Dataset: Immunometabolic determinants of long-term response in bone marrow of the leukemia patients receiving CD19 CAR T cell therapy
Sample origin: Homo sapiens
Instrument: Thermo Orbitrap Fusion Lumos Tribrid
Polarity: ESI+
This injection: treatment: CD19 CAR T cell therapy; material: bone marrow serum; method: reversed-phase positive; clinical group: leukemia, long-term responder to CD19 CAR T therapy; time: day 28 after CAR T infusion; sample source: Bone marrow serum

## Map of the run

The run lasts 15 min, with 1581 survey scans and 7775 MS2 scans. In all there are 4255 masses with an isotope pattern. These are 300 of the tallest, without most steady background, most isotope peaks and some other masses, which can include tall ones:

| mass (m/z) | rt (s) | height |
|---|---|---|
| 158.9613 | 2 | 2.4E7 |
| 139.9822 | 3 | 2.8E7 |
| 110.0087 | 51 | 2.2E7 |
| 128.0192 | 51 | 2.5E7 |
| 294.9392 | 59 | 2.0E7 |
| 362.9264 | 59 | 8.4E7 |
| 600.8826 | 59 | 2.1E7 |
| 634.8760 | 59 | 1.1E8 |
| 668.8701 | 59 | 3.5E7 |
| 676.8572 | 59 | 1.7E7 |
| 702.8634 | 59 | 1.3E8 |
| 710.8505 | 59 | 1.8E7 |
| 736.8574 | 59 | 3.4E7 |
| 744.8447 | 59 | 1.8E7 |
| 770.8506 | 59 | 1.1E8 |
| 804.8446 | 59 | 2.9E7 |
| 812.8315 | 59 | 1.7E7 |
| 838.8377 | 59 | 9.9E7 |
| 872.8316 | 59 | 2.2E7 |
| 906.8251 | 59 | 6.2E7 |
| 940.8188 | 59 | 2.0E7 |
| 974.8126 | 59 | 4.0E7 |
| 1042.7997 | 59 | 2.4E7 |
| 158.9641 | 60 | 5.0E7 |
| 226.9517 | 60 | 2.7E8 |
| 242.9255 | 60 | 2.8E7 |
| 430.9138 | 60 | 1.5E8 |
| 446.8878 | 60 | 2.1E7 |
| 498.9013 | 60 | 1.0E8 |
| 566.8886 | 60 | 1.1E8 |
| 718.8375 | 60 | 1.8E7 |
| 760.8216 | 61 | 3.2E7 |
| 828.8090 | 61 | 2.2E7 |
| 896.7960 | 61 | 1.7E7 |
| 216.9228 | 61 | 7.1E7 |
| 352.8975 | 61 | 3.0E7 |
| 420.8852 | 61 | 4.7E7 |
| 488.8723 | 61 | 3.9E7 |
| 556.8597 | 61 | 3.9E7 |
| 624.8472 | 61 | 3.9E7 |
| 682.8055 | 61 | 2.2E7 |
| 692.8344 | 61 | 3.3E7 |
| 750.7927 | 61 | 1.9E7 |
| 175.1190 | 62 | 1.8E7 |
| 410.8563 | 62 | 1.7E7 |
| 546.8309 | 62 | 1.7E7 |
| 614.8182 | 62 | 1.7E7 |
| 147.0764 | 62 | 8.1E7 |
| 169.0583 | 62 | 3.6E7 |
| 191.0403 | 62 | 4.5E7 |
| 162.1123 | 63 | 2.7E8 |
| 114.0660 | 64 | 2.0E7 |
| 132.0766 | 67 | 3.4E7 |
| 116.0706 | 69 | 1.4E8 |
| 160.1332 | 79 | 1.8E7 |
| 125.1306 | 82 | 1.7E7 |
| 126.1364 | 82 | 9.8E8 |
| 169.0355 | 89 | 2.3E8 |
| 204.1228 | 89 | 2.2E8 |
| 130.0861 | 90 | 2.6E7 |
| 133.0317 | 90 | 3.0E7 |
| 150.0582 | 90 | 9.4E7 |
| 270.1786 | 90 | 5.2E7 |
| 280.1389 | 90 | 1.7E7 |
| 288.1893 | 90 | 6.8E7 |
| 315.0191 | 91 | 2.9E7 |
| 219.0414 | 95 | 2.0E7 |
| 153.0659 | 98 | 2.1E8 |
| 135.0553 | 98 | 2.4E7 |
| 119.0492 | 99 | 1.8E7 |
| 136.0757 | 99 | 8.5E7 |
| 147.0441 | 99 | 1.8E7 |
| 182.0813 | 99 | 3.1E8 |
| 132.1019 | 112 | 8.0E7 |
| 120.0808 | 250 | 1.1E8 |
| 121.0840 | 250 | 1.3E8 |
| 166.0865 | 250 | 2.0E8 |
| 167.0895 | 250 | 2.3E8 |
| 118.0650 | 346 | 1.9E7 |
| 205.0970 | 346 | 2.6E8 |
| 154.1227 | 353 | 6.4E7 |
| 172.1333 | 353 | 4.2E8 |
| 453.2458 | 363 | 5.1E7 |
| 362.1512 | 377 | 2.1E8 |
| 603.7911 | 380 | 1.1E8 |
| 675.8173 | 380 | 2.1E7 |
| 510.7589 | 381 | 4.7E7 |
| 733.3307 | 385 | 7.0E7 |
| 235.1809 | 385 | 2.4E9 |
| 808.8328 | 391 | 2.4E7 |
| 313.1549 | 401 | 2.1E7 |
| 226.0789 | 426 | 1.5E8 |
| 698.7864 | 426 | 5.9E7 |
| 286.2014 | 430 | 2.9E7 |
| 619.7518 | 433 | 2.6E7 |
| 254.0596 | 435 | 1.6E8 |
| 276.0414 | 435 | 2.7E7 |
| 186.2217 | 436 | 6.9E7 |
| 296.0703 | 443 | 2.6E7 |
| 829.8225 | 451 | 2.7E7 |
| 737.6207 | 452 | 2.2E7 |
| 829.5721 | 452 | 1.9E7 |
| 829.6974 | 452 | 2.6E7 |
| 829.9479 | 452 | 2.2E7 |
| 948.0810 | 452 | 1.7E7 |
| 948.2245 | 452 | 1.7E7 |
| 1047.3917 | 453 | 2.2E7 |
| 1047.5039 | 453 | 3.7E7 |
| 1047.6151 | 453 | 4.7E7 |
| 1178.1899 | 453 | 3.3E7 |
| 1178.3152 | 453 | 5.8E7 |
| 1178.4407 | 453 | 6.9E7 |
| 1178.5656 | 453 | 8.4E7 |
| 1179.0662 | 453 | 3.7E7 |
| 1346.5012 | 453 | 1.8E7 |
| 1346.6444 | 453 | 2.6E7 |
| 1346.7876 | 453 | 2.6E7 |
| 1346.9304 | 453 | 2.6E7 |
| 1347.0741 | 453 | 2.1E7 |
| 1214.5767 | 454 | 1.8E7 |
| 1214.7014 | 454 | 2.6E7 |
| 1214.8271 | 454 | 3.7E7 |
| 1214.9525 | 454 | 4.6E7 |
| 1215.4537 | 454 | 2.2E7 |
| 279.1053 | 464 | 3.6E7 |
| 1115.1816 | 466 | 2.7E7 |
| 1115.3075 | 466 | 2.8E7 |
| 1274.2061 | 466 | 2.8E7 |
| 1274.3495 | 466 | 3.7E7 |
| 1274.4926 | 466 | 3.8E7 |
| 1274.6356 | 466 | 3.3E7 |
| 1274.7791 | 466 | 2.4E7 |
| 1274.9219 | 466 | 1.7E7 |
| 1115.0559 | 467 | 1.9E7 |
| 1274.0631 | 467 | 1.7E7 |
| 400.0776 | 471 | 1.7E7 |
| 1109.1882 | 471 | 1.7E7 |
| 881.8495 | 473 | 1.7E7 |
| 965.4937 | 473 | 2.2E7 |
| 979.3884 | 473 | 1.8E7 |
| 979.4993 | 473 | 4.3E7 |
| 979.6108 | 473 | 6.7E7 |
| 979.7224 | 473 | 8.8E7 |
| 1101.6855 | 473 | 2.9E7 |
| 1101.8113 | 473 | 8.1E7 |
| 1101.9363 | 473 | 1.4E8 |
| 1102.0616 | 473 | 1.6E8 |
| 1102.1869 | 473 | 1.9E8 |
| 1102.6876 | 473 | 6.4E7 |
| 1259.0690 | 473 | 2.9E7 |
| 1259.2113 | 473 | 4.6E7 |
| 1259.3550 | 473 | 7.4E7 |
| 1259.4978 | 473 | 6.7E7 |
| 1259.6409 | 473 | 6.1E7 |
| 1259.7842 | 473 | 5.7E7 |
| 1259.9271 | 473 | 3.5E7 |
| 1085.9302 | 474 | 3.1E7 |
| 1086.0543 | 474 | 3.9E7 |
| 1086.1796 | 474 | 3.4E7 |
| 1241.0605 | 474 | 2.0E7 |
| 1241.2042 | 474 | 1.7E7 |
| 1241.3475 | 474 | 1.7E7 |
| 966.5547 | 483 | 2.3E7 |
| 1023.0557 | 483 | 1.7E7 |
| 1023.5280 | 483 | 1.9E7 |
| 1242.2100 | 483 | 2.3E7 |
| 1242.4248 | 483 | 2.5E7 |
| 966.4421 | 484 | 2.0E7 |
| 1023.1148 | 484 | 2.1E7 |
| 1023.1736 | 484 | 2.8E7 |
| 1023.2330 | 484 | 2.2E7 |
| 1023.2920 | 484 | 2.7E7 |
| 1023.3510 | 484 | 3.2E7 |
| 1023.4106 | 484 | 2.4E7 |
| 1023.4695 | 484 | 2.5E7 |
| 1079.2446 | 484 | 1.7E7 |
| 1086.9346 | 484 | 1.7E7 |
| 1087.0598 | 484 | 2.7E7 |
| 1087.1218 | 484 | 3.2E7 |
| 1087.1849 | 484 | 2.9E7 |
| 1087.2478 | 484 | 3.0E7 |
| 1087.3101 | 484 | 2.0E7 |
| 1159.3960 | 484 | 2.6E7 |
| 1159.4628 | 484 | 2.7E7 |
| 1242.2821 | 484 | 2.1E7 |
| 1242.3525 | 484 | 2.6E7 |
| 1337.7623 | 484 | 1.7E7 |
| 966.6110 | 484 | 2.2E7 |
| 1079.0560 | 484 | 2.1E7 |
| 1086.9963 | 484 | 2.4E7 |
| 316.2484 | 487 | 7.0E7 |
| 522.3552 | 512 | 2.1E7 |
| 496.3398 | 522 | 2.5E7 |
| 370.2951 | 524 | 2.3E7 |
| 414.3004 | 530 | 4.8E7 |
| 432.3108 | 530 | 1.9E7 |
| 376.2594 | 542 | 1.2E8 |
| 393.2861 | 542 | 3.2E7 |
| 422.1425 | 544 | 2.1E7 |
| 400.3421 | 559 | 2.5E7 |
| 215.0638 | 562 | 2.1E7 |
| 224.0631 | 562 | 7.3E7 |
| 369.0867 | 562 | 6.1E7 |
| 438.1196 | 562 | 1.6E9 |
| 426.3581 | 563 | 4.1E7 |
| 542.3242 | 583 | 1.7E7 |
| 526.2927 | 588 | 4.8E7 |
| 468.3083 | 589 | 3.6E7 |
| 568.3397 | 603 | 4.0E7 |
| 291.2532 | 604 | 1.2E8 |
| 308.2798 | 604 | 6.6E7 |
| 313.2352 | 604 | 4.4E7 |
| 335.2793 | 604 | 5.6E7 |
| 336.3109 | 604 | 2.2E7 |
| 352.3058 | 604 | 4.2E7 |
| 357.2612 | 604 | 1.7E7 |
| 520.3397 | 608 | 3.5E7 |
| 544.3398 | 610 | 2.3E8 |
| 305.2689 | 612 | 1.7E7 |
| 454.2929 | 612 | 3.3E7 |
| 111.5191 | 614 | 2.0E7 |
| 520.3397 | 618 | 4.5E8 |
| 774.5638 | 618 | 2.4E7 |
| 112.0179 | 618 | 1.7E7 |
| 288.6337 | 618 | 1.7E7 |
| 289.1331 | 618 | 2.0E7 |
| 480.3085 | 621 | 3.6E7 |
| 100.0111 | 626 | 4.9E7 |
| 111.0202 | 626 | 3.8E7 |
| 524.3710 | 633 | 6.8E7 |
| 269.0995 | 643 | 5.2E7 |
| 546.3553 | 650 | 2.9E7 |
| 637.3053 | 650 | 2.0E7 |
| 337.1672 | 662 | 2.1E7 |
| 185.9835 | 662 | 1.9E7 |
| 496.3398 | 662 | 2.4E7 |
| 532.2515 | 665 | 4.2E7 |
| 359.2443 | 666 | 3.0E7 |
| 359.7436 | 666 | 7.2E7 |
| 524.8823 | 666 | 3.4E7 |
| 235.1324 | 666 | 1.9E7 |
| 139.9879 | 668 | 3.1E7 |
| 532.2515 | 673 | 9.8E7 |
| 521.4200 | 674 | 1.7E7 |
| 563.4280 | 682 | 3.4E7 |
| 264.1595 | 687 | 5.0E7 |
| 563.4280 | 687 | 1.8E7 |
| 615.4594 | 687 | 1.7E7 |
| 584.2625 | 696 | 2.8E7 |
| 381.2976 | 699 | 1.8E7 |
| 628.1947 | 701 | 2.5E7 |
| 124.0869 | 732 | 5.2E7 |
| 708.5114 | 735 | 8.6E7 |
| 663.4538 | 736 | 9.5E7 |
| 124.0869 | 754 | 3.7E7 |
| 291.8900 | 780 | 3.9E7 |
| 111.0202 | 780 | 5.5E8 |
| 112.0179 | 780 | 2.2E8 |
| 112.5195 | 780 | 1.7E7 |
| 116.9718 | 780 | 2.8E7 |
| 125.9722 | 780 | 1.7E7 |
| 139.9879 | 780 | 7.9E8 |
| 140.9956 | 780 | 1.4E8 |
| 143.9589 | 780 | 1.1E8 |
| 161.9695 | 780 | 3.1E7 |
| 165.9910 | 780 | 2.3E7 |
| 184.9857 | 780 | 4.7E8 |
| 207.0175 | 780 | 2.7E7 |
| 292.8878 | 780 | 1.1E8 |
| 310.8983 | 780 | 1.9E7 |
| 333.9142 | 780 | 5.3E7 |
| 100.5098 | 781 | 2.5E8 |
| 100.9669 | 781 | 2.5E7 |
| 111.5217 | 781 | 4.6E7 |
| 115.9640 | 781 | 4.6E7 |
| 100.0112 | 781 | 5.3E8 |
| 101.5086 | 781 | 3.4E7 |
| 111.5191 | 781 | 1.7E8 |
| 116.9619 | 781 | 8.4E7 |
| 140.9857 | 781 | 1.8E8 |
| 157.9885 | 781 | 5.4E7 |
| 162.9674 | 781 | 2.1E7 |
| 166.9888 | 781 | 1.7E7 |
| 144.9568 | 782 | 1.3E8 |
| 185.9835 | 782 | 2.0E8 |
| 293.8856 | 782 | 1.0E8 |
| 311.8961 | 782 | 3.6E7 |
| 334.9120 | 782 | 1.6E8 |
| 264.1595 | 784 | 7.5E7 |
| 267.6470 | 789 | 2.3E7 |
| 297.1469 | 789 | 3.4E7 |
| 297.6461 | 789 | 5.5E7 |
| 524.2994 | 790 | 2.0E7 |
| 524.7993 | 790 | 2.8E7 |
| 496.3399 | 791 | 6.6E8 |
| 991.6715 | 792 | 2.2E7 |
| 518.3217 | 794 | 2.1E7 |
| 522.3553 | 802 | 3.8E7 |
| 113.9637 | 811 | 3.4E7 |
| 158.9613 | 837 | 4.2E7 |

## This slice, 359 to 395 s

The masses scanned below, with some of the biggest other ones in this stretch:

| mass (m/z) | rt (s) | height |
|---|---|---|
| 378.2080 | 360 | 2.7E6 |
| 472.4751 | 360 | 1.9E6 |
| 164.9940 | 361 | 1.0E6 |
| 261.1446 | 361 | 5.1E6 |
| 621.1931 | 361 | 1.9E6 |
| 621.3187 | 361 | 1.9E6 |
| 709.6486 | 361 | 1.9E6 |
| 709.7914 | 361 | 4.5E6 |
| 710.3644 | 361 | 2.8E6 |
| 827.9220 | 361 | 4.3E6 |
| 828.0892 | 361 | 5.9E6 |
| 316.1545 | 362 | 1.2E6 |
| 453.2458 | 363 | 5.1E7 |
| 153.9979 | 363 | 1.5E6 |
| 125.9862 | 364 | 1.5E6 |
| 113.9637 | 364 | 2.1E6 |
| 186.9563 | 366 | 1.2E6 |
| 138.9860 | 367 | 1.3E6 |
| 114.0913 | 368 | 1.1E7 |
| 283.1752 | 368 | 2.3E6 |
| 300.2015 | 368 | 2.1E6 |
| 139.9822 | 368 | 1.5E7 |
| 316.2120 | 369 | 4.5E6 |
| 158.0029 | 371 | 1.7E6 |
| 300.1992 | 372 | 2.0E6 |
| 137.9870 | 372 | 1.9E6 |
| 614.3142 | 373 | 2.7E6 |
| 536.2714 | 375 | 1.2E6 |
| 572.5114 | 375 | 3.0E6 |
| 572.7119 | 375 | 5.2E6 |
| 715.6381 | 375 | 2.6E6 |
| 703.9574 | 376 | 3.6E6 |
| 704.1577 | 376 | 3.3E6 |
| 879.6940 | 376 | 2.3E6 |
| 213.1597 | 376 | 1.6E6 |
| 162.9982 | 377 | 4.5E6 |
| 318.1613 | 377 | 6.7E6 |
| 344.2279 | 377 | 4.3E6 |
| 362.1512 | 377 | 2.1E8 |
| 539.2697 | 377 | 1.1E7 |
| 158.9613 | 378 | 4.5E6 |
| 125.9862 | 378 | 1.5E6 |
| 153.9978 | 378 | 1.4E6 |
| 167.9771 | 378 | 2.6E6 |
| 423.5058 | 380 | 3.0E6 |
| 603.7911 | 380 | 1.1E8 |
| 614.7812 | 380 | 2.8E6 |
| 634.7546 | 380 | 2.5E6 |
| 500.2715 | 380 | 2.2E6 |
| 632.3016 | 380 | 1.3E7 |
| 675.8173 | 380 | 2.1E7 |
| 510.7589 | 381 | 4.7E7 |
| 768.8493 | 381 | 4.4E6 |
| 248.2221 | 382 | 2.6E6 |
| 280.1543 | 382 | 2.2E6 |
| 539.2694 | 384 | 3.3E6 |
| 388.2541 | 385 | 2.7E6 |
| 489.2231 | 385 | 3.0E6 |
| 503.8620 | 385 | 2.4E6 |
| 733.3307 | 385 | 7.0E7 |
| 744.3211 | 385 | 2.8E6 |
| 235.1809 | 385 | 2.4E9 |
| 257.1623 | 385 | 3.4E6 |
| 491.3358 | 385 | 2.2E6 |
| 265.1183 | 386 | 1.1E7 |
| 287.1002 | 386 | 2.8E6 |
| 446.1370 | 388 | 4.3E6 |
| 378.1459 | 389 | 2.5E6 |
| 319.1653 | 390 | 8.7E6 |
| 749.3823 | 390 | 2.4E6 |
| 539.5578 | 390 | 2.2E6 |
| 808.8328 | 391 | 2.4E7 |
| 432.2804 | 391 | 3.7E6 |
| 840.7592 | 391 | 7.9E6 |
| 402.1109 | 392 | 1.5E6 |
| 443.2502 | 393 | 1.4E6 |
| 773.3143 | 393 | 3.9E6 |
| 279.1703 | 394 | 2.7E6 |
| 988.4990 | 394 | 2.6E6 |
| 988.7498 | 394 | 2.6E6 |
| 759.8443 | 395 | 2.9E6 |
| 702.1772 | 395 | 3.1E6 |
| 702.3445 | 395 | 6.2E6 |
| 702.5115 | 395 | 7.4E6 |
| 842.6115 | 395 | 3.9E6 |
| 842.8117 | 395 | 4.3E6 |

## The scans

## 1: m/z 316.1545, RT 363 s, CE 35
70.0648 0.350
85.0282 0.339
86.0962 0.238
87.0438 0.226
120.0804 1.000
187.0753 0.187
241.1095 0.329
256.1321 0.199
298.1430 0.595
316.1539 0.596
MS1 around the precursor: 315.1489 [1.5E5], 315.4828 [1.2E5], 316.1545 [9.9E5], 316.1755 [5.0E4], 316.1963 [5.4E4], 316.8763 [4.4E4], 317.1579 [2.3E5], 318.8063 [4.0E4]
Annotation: Likely oxycodone, COc1ccc2c3c1OC1C(=O)CCC4(O)C(C2)N(C)CCC314 (C18H21NO4, [M+H]+). Confidence 0.78. Class: Phenanthrenes and derivatives.
Structure candidates for C18H21NO4 [M+H]+, most likely first: oxycodone, COc1ccc2c3c1OC1C(=O)CCC4(O)C(C2)N(C)CCC314, p=78%; none of these, p=22%
Assigned peaks: 316.1539 C18H22NO4+ precursor; 298.1430 C18H20NO3+ (loss of H2O); 256.1321 C16H18NO2+ (loss of C2H4O2); 241.1095 C15H15NO2+•; 187.0753 C12H11O2+; 120.0804 C8H10N+; 87.0438 C4H7O2+; 86.0962 C5H12N+; 85.0282 C4H5O2+; 70.0648 C4H8N+

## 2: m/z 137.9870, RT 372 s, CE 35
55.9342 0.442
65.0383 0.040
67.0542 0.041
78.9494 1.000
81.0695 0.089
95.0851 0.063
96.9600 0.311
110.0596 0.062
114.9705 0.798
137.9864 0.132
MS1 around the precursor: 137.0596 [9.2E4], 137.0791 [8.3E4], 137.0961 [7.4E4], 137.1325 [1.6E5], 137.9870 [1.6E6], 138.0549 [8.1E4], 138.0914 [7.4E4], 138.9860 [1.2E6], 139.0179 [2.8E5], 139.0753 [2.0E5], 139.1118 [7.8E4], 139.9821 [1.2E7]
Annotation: No confident formula. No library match.

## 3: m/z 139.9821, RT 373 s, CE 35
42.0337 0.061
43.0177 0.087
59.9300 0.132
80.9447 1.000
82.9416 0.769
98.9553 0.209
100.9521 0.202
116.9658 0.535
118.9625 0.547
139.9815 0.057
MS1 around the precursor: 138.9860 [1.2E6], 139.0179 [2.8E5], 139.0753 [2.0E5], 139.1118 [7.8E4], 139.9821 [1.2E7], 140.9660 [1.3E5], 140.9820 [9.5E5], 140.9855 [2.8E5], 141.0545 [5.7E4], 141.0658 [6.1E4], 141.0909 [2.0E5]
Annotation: Reads as inorganic or metal-containing ion. Confidence 0.80.

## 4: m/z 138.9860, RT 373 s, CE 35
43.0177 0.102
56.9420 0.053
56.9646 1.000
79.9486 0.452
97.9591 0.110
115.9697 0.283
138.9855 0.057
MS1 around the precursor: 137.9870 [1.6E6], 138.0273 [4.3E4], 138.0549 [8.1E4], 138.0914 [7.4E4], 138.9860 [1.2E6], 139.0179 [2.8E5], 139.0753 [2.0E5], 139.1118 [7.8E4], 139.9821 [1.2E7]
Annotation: Reads as inorganic or metal-containing ion. Confidence 0.80.

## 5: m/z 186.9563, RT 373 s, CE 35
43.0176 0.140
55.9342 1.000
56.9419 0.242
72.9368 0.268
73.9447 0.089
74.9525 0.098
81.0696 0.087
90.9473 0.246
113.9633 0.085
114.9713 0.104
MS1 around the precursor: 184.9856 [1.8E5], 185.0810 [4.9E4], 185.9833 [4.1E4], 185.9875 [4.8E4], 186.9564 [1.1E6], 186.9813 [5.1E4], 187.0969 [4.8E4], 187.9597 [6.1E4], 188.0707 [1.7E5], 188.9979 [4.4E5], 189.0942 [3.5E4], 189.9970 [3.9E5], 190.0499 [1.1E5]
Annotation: Reads as inorganic or metal-containing ion. Confidence 0.80.

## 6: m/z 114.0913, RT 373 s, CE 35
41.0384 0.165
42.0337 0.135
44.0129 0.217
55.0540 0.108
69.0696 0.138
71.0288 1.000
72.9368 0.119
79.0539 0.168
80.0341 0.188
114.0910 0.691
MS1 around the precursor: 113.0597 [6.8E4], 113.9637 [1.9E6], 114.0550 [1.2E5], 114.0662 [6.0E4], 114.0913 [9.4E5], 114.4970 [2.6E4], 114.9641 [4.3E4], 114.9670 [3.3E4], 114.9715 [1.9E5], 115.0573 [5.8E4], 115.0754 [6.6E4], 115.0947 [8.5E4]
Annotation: The ion is C6H12NO+. The spectrum may be mixed.

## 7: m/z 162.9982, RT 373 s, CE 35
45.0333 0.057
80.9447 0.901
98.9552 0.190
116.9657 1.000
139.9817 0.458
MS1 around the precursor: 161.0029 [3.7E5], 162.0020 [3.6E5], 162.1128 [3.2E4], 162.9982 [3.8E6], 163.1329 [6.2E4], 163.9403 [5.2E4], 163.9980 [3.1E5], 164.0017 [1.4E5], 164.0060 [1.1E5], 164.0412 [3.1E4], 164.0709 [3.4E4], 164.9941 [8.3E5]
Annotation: Reads as inorganic or metal-containing ion. Confidence 0.80.

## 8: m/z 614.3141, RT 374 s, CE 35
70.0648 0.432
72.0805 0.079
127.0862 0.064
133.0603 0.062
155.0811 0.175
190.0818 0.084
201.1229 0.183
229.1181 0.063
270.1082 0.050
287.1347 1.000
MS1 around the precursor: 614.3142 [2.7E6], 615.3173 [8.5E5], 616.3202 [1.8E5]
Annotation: The ion is C26H44N7O10+. Confidence 0.98. Class: Carboxylic acids and derivatives.
Assigned peaks: 287.1347 C11H19N4O5+; 201.1229 C9H17N2O3+; 190.0818 C6H12N3O4+; 155.0811 C7H11N2O2+; 133.0603 C4H9N2O3+; 127.0862 C6H11N2O+; 72.0805 C4H10N+; 70.0648 C4H8N+

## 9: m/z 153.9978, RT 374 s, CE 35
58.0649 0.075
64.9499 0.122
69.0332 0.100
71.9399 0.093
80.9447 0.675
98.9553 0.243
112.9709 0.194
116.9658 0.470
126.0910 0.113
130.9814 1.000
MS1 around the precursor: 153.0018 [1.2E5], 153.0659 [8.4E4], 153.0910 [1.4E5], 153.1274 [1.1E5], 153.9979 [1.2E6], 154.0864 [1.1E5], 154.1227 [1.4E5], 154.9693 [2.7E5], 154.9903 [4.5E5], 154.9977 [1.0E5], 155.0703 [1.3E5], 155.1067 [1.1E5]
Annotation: Reads as inorganic or metal-containing ion. Confidence 0.80.

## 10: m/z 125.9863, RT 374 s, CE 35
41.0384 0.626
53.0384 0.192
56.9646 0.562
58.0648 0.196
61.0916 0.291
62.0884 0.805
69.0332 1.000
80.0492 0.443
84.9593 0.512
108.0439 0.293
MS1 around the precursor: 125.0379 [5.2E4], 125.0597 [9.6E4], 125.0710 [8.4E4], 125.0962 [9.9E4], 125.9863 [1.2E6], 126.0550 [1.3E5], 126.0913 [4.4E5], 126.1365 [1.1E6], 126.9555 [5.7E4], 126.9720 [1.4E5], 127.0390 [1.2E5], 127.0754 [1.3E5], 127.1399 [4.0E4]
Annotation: No confident formula. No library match. The spectrum may be mixed.

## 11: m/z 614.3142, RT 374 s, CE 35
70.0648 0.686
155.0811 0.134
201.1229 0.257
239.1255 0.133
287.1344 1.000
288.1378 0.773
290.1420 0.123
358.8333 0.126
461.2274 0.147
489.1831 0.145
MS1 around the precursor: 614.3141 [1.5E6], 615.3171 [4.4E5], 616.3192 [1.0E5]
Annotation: Likely formula C26H43N7O10 ([M+H]+, ion C26H44N7O10+). Confidence 0.91. Class: Carboxylic acids and derivatives. A better scan would help confirm this.
Assigned peaks: 288.1378 C20H18NO+; 287.1344 C11H19N4O5+; 239.1255 C11H17N3O3+•; 201.1229 C9H17N2O3+; 155.0811 C7H11N2O2+; 70.0648 C4H8N+

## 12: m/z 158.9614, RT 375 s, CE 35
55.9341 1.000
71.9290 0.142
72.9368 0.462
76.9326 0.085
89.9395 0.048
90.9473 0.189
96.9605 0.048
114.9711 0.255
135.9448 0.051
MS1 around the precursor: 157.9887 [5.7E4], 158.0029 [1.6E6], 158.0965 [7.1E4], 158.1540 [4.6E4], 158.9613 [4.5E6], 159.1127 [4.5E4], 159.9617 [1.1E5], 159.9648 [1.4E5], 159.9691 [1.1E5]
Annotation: Reads as salt cluster ion. Confidence 0.80.

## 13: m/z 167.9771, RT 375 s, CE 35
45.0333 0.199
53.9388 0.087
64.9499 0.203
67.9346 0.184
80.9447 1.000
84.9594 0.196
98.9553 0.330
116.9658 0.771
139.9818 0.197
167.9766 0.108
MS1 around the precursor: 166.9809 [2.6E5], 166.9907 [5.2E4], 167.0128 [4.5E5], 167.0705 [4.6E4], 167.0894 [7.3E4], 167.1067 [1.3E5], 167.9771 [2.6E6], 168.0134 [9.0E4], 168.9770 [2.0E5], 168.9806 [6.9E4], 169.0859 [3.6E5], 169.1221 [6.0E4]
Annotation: Reads as inorganic or metal-containing ion. Confidence 0.80.

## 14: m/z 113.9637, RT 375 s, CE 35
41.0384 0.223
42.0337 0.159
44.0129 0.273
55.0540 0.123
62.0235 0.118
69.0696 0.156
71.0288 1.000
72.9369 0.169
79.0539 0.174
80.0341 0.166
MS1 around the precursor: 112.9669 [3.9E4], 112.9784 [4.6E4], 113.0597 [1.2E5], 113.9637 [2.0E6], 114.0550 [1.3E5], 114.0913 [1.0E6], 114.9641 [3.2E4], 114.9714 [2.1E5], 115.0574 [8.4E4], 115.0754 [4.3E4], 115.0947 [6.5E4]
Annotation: No confident formula. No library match.

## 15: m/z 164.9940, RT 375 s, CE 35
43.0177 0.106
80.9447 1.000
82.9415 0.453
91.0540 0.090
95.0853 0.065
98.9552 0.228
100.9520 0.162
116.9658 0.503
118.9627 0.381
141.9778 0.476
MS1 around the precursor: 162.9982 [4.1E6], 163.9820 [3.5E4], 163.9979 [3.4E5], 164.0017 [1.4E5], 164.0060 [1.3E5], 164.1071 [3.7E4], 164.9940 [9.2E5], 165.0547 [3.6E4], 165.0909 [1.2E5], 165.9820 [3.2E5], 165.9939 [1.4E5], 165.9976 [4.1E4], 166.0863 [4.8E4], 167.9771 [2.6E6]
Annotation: Reads as inorganic or metal-containing ion. Confidence 0.80.

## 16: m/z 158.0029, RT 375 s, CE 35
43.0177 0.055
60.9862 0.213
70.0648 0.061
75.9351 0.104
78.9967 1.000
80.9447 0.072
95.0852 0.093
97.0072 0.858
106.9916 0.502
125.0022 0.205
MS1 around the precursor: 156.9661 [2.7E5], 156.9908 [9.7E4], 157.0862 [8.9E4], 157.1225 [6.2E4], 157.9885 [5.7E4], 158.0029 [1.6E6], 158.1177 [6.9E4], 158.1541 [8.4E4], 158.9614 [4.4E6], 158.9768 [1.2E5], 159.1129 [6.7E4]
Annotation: By mass alone: 43.0177 C2H3O+. No confident formula. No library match.

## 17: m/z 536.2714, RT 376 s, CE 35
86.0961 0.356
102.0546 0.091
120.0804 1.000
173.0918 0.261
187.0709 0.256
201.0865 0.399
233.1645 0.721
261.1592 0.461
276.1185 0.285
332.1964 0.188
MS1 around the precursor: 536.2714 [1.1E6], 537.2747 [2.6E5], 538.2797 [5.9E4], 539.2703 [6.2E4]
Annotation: Likely formula C25H37N5O8 ([M+H]+, ion C25H38N5O8+). Confidence 1.00. Class: Polypeptides.
Assigned peaks: 332.1964 C18H26N3O3+; 276.1185 C10H18N3O6+; 261.1592 C15H21N2O2+; 233.1645 C14H21N2O+; 201.0865 C8H13N2O4+; 187.0709 C7H11N2O4+; 173.0918 C7H13N2O3+; 120.0804 C8H10N+; 102.0546 C4H8NO2+; 86.0961 C5H12N+

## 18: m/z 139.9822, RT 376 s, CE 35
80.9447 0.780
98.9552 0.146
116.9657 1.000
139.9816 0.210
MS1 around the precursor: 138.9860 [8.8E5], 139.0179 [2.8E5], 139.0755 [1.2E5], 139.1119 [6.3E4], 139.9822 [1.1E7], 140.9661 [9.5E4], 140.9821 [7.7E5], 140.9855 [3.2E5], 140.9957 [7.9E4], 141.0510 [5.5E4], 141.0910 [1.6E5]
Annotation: Reads as inorganic or metal-containing ion. Confidence 0.80.

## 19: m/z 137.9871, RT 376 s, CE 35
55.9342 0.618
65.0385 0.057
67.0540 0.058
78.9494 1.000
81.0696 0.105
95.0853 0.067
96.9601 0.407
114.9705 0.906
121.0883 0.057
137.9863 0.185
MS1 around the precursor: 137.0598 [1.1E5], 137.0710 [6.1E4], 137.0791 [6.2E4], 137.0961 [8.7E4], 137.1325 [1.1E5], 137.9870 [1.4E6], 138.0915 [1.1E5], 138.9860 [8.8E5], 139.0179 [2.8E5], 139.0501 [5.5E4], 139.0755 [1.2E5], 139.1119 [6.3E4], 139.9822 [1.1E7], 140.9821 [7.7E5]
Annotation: No confident formula. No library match.

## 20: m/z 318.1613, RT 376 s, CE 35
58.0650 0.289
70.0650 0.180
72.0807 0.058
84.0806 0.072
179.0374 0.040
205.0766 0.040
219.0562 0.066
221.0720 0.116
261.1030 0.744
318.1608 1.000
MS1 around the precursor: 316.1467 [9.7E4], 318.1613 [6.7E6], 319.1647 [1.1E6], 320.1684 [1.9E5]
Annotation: The ion is C17H21FN3O2+. Confidence 0.99. Class: Quinolines and derivatives. May be an in-source fragment.
Assigned peaks: 318.1608 C17H21FN3O2+ precursor; 261.1030 C14H14FN2O2+ (loss of C3H7N); 221.0720 C11H10FN2O2+ (loss of C6H11N); 219.0562 C11H8FN2O2+ (loss of C6H13N); 205.0766 C11H10FN2O+; 84.0806 C5H10N+; 72.0807 C4H10N+; 70.0650 C4H8N+; 58.0650 C3H8N+

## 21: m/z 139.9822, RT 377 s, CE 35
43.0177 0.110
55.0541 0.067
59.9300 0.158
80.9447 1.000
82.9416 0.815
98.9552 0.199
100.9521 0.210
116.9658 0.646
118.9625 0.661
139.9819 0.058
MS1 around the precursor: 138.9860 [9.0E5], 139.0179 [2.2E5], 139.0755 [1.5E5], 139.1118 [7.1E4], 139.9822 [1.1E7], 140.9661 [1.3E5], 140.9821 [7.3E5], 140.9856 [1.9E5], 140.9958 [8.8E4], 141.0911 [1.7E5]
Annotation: Reads as inorganic or metal-containing ion. Confidence 0.80.

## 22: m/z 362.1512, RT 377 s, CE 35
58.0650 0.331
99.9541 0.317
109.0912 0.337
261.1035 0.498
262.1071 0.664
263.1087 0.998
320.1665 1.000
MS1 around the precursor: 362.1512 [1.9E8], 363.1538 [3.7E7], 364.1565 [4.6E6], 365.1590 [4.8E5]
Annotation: Tentative composition C18H21FN3O4+.

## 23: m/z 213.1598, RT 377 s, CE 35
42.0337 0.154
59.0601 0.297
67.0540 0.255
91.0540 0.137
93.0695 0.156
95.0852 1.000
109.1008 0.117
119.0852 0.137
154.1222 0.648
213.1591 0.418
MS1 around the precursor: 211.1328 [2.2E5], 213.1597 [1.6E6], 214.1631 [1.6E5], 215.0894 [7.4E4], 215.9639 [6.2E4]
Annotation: The ion is C11H21N2O2+. Confidence 0.99.
Assigned peaks: 213.1591 C11H21N2O2+ precursor; 154.1222 C9H16NO+ (loss of C2H5NO); 119.0852 C9H11+; 109.1008 C8H13+; 95.0852 C7H11+; 93.0695 C7H9+; 91.0540 C7H7+; 67.0540 C5H7+; 59.0601 C2H7N2+; 42.0337 C2H4N+

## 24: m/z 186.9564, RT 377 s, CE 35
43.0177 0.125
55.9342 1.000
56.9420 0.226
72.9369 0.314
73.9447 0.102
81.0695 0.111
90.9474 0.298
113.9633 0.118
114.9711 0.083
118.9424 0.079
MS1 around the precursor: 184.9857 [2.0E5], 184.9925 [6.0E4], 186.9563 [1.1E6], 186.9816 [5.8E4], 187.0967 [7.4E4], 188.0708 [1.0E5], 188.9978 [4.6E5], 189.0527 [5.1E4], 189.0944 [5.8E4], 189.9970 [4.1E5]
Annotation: Reads as inorganic or metal-containing ion. Confidence 0.80.

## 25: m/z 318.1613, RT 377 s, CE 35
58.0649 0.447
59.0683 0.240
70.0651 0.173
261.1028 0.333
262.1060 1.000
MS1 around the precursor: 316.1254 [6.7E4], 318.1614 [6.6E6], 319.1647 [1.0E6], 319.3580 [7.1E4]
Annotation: Tentative composition C17H21FN3O2+. May be an in-source fragment. Much of the strong signal is not assigned to this ion.

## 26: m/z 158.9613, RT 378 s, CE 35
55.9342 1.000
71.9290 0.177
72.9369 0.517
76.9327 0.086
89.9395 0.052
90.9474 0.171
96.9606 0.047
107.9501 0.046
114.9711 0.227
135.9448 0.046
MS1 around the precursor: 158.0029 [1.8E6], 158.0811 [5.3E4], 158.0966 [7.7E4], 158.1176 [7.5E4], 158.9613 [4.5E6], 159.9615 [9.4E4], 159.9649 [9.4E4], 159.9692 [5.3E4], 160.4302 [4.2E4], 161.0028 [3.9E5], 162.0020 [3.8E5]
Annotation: Reads as salt cluster ion. Confidence 0.80.

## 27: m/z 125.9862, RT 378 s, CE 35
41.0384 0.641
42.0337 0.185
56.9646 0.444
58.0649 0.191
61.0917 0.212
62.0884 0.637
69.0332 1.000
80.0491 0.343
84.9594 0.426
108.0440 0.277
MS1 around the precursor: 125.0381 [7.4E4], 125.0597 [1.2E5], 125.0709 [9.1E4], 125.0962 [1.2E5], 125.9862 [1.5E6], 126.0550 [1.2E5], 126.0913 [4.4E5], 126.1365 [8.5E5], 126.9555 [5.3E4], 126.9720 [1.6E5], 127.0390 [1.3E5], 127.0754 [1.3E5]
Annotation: No confident formula. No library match. The spectrum may be mixed.

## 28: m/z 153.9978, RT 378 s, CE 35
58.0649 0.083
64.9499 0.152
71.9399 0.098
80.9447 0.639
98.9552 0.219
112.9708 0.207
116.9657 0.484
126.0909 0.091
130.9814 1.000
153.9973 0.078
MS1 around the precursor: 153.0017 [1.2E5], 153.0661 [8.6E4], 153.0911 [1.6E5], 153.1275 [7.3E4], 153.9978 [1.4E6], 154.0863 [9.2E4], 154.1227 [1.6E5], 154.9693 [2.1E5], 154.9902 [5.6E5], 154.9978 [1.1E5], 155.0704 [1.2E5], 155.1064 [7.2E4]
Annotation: Reads as inorganic or metal-containing ion. Confidence 0.80.

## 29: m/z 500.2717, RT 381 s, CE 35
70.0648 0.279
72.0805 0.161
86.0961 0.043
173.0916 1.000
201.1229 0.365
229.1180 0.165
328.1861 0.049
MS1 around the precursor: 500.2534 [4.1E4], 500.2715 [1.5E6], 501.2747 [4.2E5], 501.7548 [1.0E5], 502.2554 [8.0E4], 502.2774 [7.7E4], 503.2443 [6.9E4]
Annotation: Likely formula C22H37N5O8 ([M+H]+, ion C22H38N5O8+). Confidence 1.00.
Structure candidates for C22H37N5O8 [M+H]+, most likely first: CC(C)CC(NC(=O)C(N)CC(=O)O)C(=O)NC(C(=O)N1CCCC1C(=O)NCC(=O)O)C(C)C (in silico), p=6%; CC(C)CC(N)C(=O)NC(CC(=O)O)C(=O)NC(C(=O)N1CCCC1C(=O)NCC(=O)O)C(C)C (in silico), p=4%; none of these, p=90%
Assigned peaks: 328.1861 C15H26N3O5+; 229.1180 C10H17N2O4+; 201.1229 C9H17N2O3+; 173.0916 C7H13N2O3+; 86.0961 C5H12N+; 72.0805 C4H10N+; 70.0648 C4H8N+

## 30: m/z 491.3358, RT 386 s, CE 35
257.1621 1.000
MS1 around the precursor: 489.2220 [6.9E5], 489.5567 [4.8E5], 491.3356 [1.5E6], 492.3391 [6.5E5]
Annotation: Likely formula C14H22N2O ([2M+Na]+, ion C28H44N4NaO2+). Another ion of the same compound would help confirm this. Confidence 0.91.
Assigned peaks: 257.1621 C14H22N2NaO+

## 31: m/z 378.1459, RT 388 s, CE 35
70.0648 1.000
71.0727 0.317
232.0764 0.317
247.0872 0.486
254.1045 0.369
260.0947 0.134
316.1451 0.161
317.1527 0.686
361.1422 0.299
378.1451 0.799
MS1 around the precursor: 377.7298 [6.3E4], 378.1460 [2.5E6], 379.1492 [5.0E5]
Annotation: C18H20FN3O5, [M+H]+: Levofloxacin N-oxide or an isomer (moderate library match). CC1COc2c(N3CC[N+](C)([O-])CC3)c(F)cc3c(=O)c(C(=O)O)cn1c23.
Assigned peaks: 378.1451 C18H21FN3O5+ precursor; 361.1422 C18H20FN3O4+•; 317.1527 C17H20FN3O2+•; 316.1451 C17H19FN3O2+ (loss of CH2O3); 260.0947 C14H13FN2O2+•; 247.0872 C13H12FN2O2+; 232.0764 C13H11FNO2+; 70.0648 C4H8N+

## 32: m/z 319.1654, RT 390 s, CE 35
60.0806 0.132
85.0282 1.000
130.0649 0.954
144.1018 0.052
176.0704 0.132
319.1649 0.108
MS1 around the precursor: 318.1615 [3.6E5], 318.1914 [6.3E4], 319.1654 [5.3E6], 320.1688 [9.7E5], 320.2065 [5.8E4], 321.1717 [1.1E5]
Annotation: The ion is C17H23N2O4+. Confidence 0.92. Class: Indoles and derivatives.
Assigned peaks: 319.1649 C17H23N2O4+ precursor; 176.0704 C10H10NO2+; 144.1018 C7H14NO2+; 130.0649 C9H8N+; 85.0282 C4H5O2+; 60.0806 C3H10N+

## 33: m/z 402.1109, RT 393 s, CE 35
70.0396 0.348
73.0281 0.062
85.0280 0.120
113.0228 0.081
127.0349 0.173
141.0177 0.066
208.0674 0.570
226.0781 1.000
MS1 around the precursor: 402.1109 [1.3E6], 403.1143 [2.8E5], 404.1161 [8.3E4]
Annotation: Likely formula C16H17F2N3O7 ([M+H]+, ion C16H18F2N3O7+). Confidence 0.95. Class: Organooxygen compounds.
Structure candidates for C16H17F2N3O7 [M+H]+, most likely first: O=C(O)C1OC(OC(Cn2cncn2)c2ccc(F)cc2F)C(O)C(O)C1O (in silico), p=22%; none of these, p=78%
Assigned peaks: 226.0781 C10H10F2N3O+; 208.0674 C10H8F2N3+; 141.0177 C6H5O4+; 113.0228 C5H5O3+; 85.0280 C4H5O2+; 73.0281 C3H5O2+

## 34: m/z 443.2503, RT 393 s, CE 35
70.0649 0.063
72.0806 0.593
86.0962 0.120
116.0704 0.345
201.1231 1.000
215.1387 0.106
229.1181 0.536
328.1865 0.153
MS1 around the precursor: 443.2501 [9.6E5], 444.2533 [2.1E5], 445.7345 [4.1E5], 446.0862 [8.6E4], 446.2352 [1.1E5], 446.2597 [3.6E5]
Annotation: Likely formula C20H34N4O7 ([M+H]+, ion C20H35N4O7+). Confidence 1.00.
Assigned peaks: 328.1865 C15H26N3O5+; 229.1181 C10H17N2O4+; 215.1387 C10H19N2O3+; 201.1231 C9H17N2O3+; 116.0704 C5H10NO2+; 86.0962 C5H12N+; 72.0806 C4H10N+; 70.0649 C4H8N+

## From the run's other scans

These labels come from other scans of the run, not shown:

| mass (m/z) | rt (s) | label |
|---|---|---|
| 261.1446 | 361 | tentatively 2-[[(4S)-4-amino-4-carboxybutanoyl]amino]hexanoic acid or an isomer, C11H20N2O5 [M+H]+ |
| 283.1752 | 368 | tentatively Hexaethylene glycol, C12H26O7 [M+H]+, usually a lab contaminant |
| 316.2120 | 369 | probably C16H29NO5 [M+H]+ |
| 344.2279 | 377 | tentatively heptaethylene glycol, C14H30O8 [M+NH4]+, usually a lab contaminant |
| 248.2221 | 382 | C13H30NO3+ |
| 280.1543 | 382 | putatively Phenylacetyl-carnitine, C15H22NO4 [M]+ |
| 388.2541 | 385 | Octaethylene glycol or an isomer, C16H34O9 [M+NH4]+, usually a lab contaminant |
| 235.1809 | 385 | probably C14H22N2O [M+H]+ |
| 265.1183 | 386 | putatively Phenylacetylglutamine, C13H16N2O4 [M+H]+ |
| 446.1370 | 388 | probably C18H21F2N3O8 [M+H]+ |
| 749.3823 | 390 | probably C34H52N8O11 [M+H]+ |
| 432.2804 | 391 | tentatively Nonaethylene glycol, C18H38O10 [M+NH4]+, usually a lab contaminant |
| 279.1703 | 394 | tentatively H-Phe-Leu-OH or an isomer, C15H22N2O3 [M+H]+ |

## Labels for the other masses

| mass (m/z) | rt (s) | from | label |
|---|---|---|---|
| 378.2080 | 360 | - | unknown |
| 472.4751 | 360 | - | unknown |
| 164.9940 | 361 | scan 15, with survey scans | probably an isotope peak of 162.9982 |
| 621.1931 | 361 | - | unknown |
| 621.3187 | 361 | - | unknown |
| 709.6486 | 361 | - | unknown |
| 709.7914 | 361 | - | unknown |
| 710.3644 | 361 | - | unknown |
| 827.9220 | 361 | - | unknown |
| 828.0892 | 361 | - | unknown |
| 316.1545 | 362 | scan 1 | likely oxycodone, C18H21NO4 [M+H]+ |
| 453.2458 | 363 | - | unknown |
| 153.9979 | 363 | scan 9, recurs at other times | probably an inorganic or metal-containing ion (perhaps background, or a peak's tail) |
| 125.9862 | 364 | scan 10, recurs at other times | unknown (perhaps background, or a peak's tail) |
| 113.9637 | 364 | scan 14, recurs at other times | unknown (perhaps background, or a peak's tail) |
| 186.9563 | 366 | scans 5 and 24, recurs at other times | probably an inorganic or metal-containing ion (perhaps background, or a peak's tail) |
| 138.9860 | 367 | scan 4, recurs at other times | probably an inorganic or metal-containing ion (perhaps background, or a peak's tail) |
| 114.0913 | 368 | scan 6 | probably C6H12NO+ (the spectrum may be mixed) |
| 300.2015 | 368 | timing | probably [M+NH4]+ of the molecule that gives 283.1752 (tentatively Hexaethylene glycol), usually a lab contaminant |
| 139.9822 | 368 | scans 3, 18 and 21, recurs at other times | probably an inorganic or metal-containing ion (perhaps background, or a peak's tail) |
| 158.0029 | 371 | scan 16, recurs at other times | unknown (perhaps background, or a peak's tail) |
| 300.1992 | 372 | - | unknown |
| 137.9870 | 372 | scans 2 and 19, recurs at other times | unknown (perhaps background, or a peak's tail) |
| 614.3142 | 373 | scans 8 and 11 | probably C26H43N7O10 [M+H]+ |
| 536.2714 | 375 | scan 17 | probably C25H37N5O8 [M+H]+ |
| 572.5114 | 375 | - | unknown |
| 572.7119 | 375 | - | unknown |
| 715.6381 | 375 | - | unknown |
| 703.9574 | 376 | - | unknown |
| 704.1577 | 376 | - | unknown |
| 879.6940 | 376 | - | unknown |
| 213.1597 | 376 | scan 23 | C11H21N2O2+ |
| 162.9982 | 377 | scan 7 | probably an inorganic or metal-containing ion |
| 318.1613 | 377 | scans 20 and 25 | C17H21FN3O2+ |
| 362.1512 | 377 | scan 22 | tentatively C18H21FN3O4+ |
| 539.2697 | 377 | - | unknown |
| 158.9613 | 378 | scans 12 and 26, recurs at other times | probably a salt cluster ion (perhaps background, or a peak's tail) |
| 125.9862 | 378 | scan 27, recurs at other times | unknown (perhaps background, or a peak's tail) |
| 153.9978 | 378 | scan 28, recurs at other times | probably an inorganic or metal-containing ion (perhaps background, or a peak's tail) |
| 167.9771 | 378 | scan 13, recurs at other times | probably an inorganic or metal-containing ion (perhaps background, or a peak's tail) |
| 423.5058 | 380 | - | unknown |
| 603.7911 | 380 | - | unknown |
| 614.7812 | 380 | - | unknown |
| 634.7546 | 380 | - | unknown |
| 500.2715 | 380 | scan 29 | probably C22H37N5O8 [M+H]+ |
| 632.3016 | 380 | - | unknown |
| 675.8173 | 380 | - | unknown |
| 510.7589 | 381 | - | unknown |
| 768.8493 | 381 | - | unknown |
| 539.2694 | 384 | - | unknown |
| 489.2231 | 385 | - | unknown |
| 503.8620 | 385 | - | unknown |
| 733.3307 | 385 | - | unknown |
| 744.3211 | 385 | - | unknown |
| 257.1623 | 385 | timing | probably [M+Na]+ of the molecule that gives 235.1809 (C14H22N2O) |
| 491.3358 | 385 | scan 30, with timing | probably [2M+Na]+ of the molecule that gives 235.1809 (C14H22N2O) |
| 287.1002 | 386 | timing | probably [M+Na]+ of the molecule that gives 265.1183 (putatively Phenylacetylglutamine) |
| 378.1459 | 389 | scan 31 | tentatively Levofloxacin N-oxide or an isomer, C18H20FN3O5 [M+H]+ |
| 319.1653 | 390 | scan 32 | C17H23N2O4+ |
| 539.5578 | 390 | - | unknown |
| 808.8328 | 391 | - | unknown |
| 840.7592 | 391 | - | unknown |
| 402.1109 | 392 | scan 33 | probably C16H17F2N3O7 [M+H]+ |
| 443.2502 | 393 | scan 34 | probably C20H34N4O7 [M+H]+ |
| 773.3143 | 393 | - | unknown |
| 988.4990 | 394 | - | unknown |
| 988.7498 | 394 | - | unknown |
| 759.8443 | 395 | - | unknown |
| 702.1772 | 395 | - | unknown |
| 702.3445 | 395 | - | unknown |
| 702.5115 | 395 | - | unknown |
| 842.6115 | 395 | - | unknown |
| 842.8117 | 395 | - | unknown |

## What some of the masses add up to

- At 368 s, 2 masses probably come from one molecule, tentatively Hexaethylene glycol (C12H26O7), usually a lab contaminant: 283.1752 [M+H]+ and 300.2015 [M+NH4]+.
- At 385 s, 3 masses probably come from one molecule, C14H22N2O: 235.1809 [M+H]+, 257.1623 [M+Na]+ and 491.3358 [2M+Na]+.
- At 386 s, 2 masses probably come from one molecule, putatively Phenylacetylglutamine (C13H16N2O4): 265.1183 [M+H]+ and 287.1002 [M+Na]+.